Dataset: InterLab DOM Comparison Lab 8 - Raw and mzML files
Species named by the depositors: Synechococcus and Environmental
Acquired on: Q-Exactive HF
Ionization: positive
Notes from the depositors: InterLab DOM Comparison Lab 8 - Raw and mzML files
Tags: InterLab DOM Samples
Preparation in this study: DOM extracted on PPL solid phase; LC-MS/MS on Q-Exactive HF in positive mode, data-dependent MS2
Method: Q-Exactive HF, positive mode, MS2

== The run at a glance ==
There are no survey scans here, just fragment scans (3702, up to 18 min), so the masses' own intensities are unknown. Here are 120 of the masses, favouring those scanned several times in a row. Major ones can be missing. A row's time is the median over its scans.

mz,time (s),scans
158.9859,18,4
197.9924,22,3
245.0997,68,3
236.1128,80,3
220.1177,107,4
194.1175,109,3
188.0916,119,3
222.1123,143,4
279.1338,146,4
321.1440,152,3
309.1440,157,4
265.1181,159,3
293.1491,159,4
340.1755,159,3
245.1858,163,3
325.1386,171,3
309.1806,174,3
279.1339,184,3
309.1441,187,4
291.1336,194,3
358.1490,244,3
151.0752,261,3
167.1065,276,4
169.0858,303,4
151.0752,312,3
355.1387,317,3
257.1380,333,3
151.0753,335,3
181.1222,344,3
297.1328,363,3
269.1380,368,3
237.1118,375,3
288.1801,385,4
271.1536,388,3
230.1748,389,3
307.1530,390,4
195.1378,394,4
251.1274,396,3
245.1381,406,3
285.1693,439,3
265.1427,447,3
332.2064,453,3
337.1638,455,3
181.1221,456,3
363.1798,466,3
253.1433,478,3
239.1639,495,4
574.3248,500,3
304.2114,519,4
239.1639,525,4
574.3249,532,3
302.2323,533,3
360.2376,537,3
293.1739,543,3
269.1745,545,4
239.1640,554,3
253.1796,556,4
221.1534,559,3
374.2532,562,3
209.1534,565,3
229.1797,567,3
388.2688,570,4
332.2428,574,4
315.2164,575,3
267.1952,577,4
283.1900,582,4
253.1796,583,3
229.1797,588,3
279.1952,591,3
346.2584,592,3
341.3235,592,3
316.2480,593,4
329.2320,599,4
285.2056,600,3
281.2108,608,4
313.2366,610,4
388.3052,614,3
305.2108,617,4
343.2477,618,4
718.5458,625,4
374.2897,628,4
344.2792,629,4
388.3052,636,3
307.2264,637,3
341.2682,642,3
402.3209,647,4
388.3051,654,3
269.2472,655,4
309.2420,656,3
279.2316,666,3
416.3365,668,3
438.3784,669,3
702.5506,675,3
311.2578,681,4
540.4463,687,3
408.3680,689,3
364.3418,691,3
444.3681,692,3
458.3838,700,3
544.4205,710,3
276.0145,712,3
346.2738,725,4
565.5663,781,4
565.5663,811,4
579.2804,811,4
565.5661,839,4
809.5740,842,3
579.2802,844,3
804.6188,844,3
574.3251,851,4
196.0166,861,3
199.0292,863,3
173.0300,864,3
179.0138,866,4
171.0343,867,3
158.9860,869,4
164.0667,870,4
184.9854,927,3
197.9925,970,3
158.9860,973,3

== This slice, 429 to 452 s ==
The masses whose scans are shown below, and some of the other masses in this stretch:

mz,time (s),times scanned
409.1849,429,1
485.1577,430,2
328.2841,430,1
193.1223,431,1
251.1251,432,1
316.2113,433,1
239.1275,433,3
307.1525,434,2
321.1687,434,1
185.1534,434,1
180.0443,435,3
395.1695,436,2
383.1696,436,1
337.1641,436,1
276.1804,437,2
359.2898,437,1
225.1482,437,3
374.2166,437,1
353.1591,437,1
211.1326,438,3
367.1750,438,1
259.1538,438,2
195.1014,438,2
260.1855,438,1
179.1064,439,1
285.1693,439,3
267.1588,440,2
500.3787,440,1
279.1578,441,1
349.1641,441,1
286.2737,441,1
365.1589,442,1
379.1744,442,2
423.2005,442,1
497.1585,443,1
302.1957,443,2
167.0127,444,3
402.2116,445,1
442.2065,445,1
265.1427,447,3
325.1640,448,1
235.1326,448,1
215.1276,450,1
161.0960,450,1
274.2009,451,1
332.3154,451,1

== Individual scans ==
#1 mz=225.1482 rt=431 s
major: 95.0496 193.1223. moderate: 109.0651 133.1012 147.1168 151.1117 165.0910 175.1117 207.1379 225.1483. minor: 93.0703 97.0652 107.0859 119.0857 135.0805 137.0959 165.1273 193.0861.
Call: Ion formula C13H21O3+; adduct and structure open.
Peak assignments:
93.0703: C7H9+
95.0496: C6H7O+
97.0652: C6H9O+
107.0859: C8H11+
109.0651: C7H9O+
119.0857: C9H11+
133.1012: C10H13+
135.0805: C9H11O+
137.0959: C9H13O+
147.1168: C11H15+
151.1117: C10H15O+
165.0910: C10H13O2+
165.1273: C11H17O+
175.1117: C12H15O+
193.1223: C12H17O2+
207.1379: C13H19O2+
225.1483: precursor

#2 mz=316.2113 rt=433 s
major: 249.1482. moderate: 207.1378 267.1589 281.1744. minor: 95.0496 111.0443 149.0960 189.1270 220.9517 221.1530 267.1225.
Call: Ion C16H30NO5+, likely [M+NH4]+ of C16H26O5; structure open.
Peak assignments:
95.0496: C6H7O+
111.0443: C6H7O2+
149.0960: C10H13O+
189.1270: C13H17O+
207.1378: C13H19O2+
221.1530: C14H21O2+
249.1482: C15H21O3+
267.1589: C15H23O4+
281.1744: C16H25O4+

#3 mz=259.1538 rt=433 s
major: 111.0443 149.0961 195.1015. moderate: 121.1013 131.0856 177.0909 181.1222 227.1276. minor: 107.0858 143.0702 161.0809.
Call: Ion C13H23O5+, likely [M+H]+ of C13H22O5; structure open.
Peak assignments:
107.0858: C8H11+
111.0443: C6H7O2+
121.1013: C9H13+
131.0856: C10H11+
143.0702: C7H11O3+
149.0961: C10H13O+
161.0809: C7H13O4+
177.0909: C11H13O2+
181.1222: C11H17O2+
195.1015: C11H15O3+
227.1276: C12H19O4+
Ranked candidates for C13H22O5 [M+H]+:
dimethyl 6-oxoundecanedioate, COC(=O)CCCCC(=O)CCCCC(=O)OC 0.13
not listed 0.87

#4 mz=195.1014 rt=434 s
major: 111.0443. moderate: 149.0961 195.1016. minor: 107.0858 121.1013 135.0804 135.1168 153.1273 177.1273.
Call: Ion formula C11H15O3+; adduct and structure open.
Peak assignments:
107.0858: C8H11+
111.0443: C6H7O2+
121.1013: C9H13+
135.0804: C9H11O+
149.0961: C10H13O+
195.1016: precursor

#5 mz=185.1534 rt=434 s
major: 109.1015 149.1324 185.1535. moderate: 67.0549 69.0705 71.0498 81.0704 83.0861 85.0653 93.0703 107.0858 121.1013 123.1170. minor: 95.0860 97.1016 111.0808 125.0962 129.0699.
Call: Ion C11H21O2+, likely [M+H]+ of C11H20O2; structure open.
Peak assignments:
67.0549: C5H7+
69.0705: C5H9+
71.0498: C4H7O+
81.0704: C6H9+
83.0861: C6H11+
85.0653: C5H9O+
93.0703: C7H9+
95.0860: C7H11+
97.1016: C7H13+
107.0858: C8H11+
109.1015: C8H13+
111.0808: C7H11O+
121.1013: C9H13+
123.1170: C9H15+
125.0962: C8H13O+
149.1324: C11H17+
185.1535: precursor

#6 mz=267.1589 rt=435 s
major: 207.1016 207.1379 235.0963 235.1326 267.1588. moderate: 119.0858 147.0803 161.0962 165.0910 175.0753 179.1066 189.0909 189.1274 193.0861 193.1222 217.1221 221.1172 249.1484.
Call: Ion formula C15H23O4+; adduct and structure open.
Peak assignments:
119.0858: C9H11+
147.0803: C10H11O+
161.0962: C11H13O+
165.0910: C10H13O2+
179.1066: C11H15O2+
189.0909: C12H13O2+
189.1274: C13H17O+
193.0861: C11H13O3+
193.1222: C12H17O2+
207.1016: C12H15O3+
207.1379: C13H19O2+
217.1221: C14H17O2+
221.1172: C13H17O3+
235.1326: C14H19O3+
249.1484: C15H21O3+
267.1588: precursor

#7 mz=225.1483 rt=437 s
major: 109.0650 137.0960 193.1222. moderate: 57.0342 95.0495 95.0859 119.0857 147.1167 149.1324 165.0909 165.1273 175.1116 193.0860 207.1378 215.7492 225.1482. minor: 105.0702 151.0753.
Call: Ion formula C13H21O3+; adduct and structure open.
Peak assignments:
57.0342: C3H5O+
95.0495: C6H7O+
95.0859: C7H11+
105.0702: C8H9+
109.0650: C7H9O+
119.0857: C9H11+
137.0960: C9H13O+
147.1167: C11H15+
149.1324: C11H17+
151.0753: C9H11O2+
165.0909: C10H13O2+
165.1273: C11H17O+
175.1116: C12H15O+
193.1222: C12H17O2+
207.1378: C13H19O2+
225.1482: precursor

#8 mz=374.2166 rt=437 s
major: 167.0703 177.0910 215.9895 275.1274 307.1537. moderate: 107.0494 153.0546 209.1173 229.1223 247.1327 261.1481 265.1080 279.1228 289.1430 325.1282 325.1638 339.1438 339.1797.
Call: Ion C18H32NO7+, likely [M+NH4]+ of C18H28O7; structure open.
Peak assignments:
107.0494: C7H7O+
153.0546: C8H9O3+
167.0703: C9H11O3+
177.0910: C11H13O2+
209.1173: C12H17O3+
229.1223: C15H17O2+
247.1327: C15H19O3+
261.1481: C16H21O3+
275.1274: C16H19O4+
279.1228: C15H19O5+
289.1430: C17H21O4+
307.1537: C17H23O5+

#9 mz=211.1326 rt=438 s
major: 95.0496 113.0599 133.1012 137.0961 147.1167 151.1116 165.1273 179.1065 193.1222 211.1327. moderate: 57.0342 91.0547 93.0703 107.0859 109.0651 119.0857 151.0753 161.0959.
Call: Ion formula C12H19O3+; adduct and structure open.
Peak assignments:
57.0342: C3H5O+
91.0547: C7H7+
93.0703: C7H9+
95.0496: C6H7O+
107.0859: C8H11+
109.0651: C7H9O+
113.0599: C6H9O2+
119.0857: C9H11+
133.1012: C10H13+
137.0961: C9H13O+
147.1167: C11H15+
151.0753: C9H11O2+
151.1116: C10H15O+
161.0959: C11H13O+
165.1273: C11H17O+
179.1065: C11H15O2+
193.1222: C12H17O2+
211.1327: precursor

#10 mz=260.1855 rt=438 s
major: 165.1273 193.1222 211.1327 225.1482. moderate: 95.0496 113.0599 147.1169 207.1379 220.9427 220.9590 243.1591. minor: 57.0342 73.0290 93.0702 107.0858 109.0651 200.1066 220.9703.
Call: Ion C13H26NO4+, likely [M+NH4]+ of C13H22O4; structure open.
Peak assignments:
57.0342: C3H5O+
73.0290: C3H5O2+
93.0702: C7H9+
95.0496: C6H7O+
107.0858: C8H11+
109.0651: C7H9O+
113.0599: C6H9O2+
147.1169: C11H15+
165.1273: C11H17O+
193.1222: C12H17O2+
207.1379: C13H19O2+
211.1327: C12H19O3+
225.1482: C13H21O3+
243.1591: C13H23O4+

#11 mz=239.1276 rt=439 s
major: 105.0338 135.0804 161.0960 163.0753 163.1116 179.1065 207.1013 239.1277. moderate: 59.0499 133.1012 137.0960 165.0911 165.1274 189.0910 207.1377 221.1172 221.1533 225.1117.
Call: Ion C13H19O4+, likely [M+H]+ of C13H18O4; structure open.
Peak assignments:
59.0499: C3H7O+
105.0338: C7H5O+
133.1012: C10H13+
135.0804: C9H11O+
137.0960: C9H13O+
161.0960: C11H13O+
163.0753: C10H11O2+
163.1116: C11H15O+
165.0911: C10H13O2+
165.1274: C11H17O+
179.1065: C11H15O2+
189.0910: C12H13O2+
207.1013: C12H15O3+
221.1172: C13H17O3+
225.1117: C12H17O4+
239.1277: precursor

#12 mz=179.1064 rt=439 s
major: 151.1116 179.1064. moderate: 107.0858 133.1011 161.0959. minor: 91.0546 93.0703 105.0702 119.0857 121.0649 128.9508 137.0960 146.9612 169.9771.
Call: Ion formula C11H15O2+; adduct and structure open.
Peak assignments:
91.0546: C7H7+
93.0703: C7H9+
105.0702: C8H9+
107.0858: C8H11+
119.0857: C9H11+
121.0649: C8H9O+
133.1011: C10H13+
137.0960: C9H13O+
151.1116: C10H15O+
161.0959: C11H13O+
179.1064: precursor

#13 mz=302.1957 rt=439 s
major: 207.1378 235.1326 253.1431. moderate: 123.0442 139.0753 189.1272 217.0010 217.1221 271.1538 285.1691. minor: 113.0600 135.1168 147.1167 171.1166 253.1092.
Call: Ion formula C15H28NO5+; adduct and structure open.
Peak assignments:
113.0600: C6H9O2+
123.0442: C7H7O2+
135.1168: C10H15+
139.0753: C8H11O2+
147.1167: C11H15+
171.1166: C13H15+
189.1272: C13H17O+
207.1378: C13H19O2+
217.1221: C14H17O2+
235.1326: C14H19O3+
253.1431: C14H21O4+
271.1538: C14H23O5+

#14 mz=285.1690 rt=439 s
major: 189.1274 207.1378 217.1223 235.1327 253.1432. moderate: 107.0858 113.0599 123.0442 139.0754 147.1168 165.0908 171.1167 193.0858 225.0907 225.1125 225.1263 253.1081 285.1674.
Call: Ion formula C15H25O5+; adduct and structure open.
Peak assignments:
107.0858: C8H11+
113.0599: C6H9O2+
123.0442: C7H7O2+
139.0754: C8H11O2+
147.1168: C11H15+
165.0908: C10H13O2+
171.1167: C13H15+
189.1274: C13H17O+
207.1378: C13H19O2+
217.1223: C14H17O2+
225.1125: C12H17O4+
235.1327: C14H19O3+
253.1432: C14H21O4+
285.1674: precursor

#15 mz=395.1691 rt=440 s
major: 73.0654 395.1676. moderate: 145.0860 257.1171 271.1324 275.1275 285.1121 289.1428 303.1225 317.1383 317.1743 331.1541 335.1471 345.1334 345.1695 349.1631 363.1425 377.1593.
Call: Mass differences fit H2O to 377.1593, CH2O2 + H2O to 331.1541. Small ions: 145.0860 C7H13O3+.

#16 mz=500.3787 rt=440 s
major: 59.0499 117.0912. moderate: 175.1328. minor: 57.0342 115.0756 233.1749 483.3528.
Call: [M+NH4]+ of C24H50O9, probably PPG (8), CC(O)COC(C)COC(C)COC(C)COC(C)COC(C)COC(C)COC(C)CO. Likely class: Organooxygen compounds.
Peak assignments:
57.0342: C3H5O+
59.0499: C3H7O+
115.0756: C6H11O2+
117.0912: C6H13O2+
175.1328: C9H19O3+
233.1749: C12H25O4+
483.3528: C24H51O9+
Ranked candidates for C24H50O9 [M+NH4]+:
PPG (8), CC(O)COC(C)COC(C)COC(C)COC(C)COC(C)COC(C)COC(C)CO 0.71
CC(O)COC(C)COC(C)COC(C)COCC(C)OCC(C)OCC(C)OCC(C)O 0.06
not listed 0.23

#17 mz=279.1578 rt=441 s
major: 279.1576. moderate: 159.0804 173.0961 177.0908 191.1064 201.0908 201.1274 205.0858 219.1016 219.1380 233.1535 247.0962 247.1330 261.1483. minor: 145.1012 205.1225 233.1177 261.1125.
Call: Mass differences fit H2O to 261.1483, CH4O to 247.1330, CH2O2 to 233.1535, C2H4O2 to 219.1380. Small ions: 159.0804 C11H11O+, 145.1012 C11H13+.

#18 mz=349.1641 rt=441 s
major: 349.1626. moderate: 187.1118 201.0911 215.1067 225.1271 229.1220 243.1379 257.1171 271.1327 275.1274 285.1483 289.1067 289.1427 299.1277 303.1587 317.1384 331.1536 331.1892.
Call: Mass differences fit H2O to 331.1536, CH4O to 317.1384, CH2O2 to 303.1587, C2H4O2 to 289.1427.

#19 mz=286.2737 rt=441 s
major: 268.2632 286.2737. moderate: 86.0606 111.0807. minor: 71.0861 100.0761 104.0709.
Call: Ion C17H36NO2+, likely [M+H]+ of C17H35NO2; structure open.
Peak assignments:
71.0861: C5H11+
86.0606: C4H8NO+
100.0761: C5H10NO+
104.0709: C4H10NO2+
111.0807: C7H11O+
268.2632: C17H34NO+
286.2737: precursor

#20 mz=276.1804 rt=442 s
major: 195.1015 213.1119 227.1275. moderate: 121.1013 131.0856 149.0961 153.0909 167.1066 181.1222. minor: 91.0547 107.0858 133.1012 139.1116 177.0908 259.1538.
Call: Comes out with scan 3, and the two masses fit one molecule, C13H22O5, as [M+H]+ there and [M+NH4]+ here. The ion is then C13H26NO5+.
Peak assignments:
91.0547: C7H7+
107.0858: C8H11+
121.1013: C9H13+
131.0856: C10H11+
133.1012: C10H13+
139.1116: C9H15O+
149.0961: C10H13O+
167.1066: C10H15O2+
177.0908: C11H13O2+
181.1222: C11H17O2+
195.1015: C11H15O3+
213.1119: C11H17O4+
227.1275: C12H19O4+
259.1538: C13H23O5+

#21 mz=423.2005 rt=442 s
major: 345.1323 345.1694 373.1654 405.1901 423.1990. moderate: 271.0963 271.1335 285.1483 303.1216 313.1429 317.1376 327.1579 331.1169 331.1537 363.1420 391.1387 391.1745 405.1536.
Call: Ion formula probably C22H31O8+.

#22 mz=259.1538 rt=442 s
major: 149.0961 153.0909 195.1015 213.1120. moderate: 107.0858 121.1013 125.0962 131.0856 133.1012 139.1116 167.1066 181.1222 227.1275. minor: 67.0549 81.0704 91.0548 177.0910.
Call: Ion C13H23O5+, likely [M+H]+ of C13H22O5; structure open.
Peak assignments:
67.0549: C5H7+
81.0704: C6H9+
91.0548: C7H7+
107.0858: C8H11+
121.1013: C9H13+
125.0962: C8H13O+
131.0856: C10H11+
133.1012: C10H13+
139.1116: C9H15O+
149.0961: C10H13O+
153.0909: C9H13O2+
167.1066: C10H15O2+
177.0910: C11H13O2+
181.1222: C11H17O2+
195.1015: C11H15O3+
213.1120: C11H17O4+
227.1275: C12H19O4+

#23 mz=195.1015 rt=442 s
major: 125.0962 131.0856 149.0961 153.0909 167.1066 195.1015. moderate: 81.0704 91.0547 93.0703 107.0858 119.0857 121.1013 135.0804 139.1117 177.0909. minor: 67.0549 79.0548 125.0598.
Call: Ion formula C11H15O3+; adduct and structure open.
Peak assignments:
67.0549: C5H7+
79.0548: C6H7+
81.0704: C6H9+
91.0547: C7H7+
93.0703: C7H9+
107.0858: C8H11+
119.0857: C9H11+
121.1013: C9H13+
125.0598: C7H9O2+
125.0962: C8H13O+
131.0856: C10H11+
135.0804: C9H11O+
139.1117: C9H15O+
149.0961: C10H13O+
153.0909: C9H13O2+
167.1066: C10H15O2+
177.0909: C11H13O2+
195.1015: precursor

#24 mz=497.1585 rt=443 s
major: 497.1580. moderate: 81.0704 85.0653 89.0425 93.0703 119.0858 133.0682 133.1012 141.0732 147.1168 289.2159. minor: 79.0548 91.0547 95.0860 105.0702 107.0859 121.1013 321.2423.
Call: Ranked ion formulas (unconfirmed): C22H29N2O9S+ 0.54. Top candidate: [M+H]+ of C22H28N2O9S. If C22H29N2O9S+: peaks explained: 289.2159 C19H29O2+, 147.1168 C11H15+, 141.0732 C8H13S+, 133.1012 C10H13+, 133.0682 C6H13OS+, 121.1013 C9H13+, 119.0858 C9H11+, 107.0859 C8H11+, 105.0702 C8H9+, 95.0860 C7H11+, 93.0703 C7H9+, 91.0547 C7H7+, 89.0425 C4H9S+, 85.0653 C5H9O+, 81.0704 C6H9+, 79.0548 C6H7+.

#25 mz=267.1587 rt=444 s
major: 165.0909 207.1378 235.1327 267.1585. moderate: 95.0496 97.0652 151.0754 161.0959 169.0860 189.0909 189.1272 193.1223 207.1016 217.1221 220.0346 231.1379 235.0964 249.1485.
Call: Ion formula C15H23O4+; adduct and structure open.
Peak assignments:
95.0496: C6H7O+
97.0652: C6H9O+
151.0754: C9H11O2+
161.0959: C11H13O+
165.0909: C10H13O2+
169.0860: C9H13O3+
189.0909: C12H13O2+
189.1272: C13H17O+
193.1223: C12H17O2+
207.1016: C12H15O3+
207.1378: C13H19O2+
217.1221: C14H17O2+
231.1379: C15H19O2+
235.1327: C14H19O3+
249.1485: C15H21O3+
267.1585: precursor

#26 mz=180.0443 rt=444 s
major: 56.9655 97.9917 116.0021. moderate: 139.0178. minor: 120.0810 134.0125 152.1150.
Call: Reads as calcium adduct ion (CaC6H10N3O+).

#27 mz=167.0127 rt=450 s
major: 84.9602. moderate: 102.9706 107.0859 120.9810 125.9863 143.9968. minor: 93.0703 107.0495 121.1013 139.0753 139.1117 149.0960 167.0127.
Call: Reads as inorganic or metal-containing ion.

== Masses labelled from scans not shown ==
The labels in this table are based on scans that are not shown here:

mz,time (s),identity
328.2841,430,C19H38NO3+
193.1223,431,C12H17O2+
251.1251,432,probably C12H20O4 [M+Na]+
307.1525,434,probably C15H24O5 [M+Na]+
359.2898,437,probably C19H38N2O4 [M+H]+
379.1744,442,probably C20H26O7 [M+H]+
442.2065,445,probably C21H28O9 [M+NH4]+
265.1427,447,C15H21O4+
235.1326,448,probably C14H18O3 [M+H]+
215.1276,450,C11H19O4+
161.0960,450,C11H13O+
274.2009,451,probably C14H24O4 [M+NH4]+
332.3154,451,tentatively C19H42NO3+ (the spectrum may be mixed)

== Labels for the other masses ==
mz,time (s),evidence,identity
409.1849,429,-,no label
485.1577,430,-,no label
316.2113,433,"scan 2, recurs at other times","probably C16H26O5 [M+NH4]+ (perhaps background, or a peak's tail)"
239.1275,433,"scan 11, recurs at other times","probably C13H18O4 [M+H]+ (perhaps background, or a peak's tail)"
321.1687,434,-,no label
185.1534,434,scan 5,probably C11H20O2 [M+H]+
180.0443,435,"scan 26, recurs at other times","probably a calcium adduct ion (perhaps background, or a peak's tail)"
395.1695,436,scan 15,no label
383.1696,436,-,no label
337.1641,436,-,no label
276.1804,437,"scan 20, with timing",probably [M+NH4]+ of the molecule that gives 259.1538 (C13H22O5)
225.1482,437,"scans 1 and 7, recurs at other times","C13H21O3+ (perhaps background, or a peak's tail)"
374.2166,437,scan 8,probably C18H28O7 [M+NH4]+
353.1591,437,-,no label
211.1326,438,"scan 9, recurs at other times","C12H19O3+ (perhaps background, or a peak's tail)"
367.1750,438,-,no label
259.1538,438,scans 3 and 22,probably C13H22O5 [M+H]+
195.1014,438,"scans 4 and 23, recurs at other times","C11H15O3+ (perhaps background, or a peak's tail)"
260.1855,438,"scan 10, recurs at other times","probably C13H22O4 [M+NH4]+ (perhaps background, or a peak's tail)"
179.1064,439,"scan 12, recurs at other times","C11H15O2+ (perhaps background, or a peak's tail)"
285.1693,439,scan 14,C15H25O5+
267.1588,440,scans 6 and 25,C15H23O4+
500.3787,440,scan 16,"likely PPG (8), C24H50O9 [M+NH4]+, usually a lab contaminant"
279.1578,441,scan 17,no label
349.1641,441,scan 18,no label
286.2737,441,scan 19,probably C17H35NO2 [M+H]+
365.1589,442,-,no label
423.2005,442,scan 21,tentatively C22H31O8+
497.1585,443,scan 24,no label
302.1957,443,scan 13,C15H28NO5+
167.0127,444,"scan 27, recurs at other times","probably an inorganic or metal-containing ion (perhaps background, or a peak's tail)"
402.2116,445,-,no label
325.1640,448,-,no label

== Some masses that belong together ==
- At 438 s, 2 masses probably come from one molecule, C13H22O5: 259.1538 [M+H]+ and 276.1804 [M+NH4]+.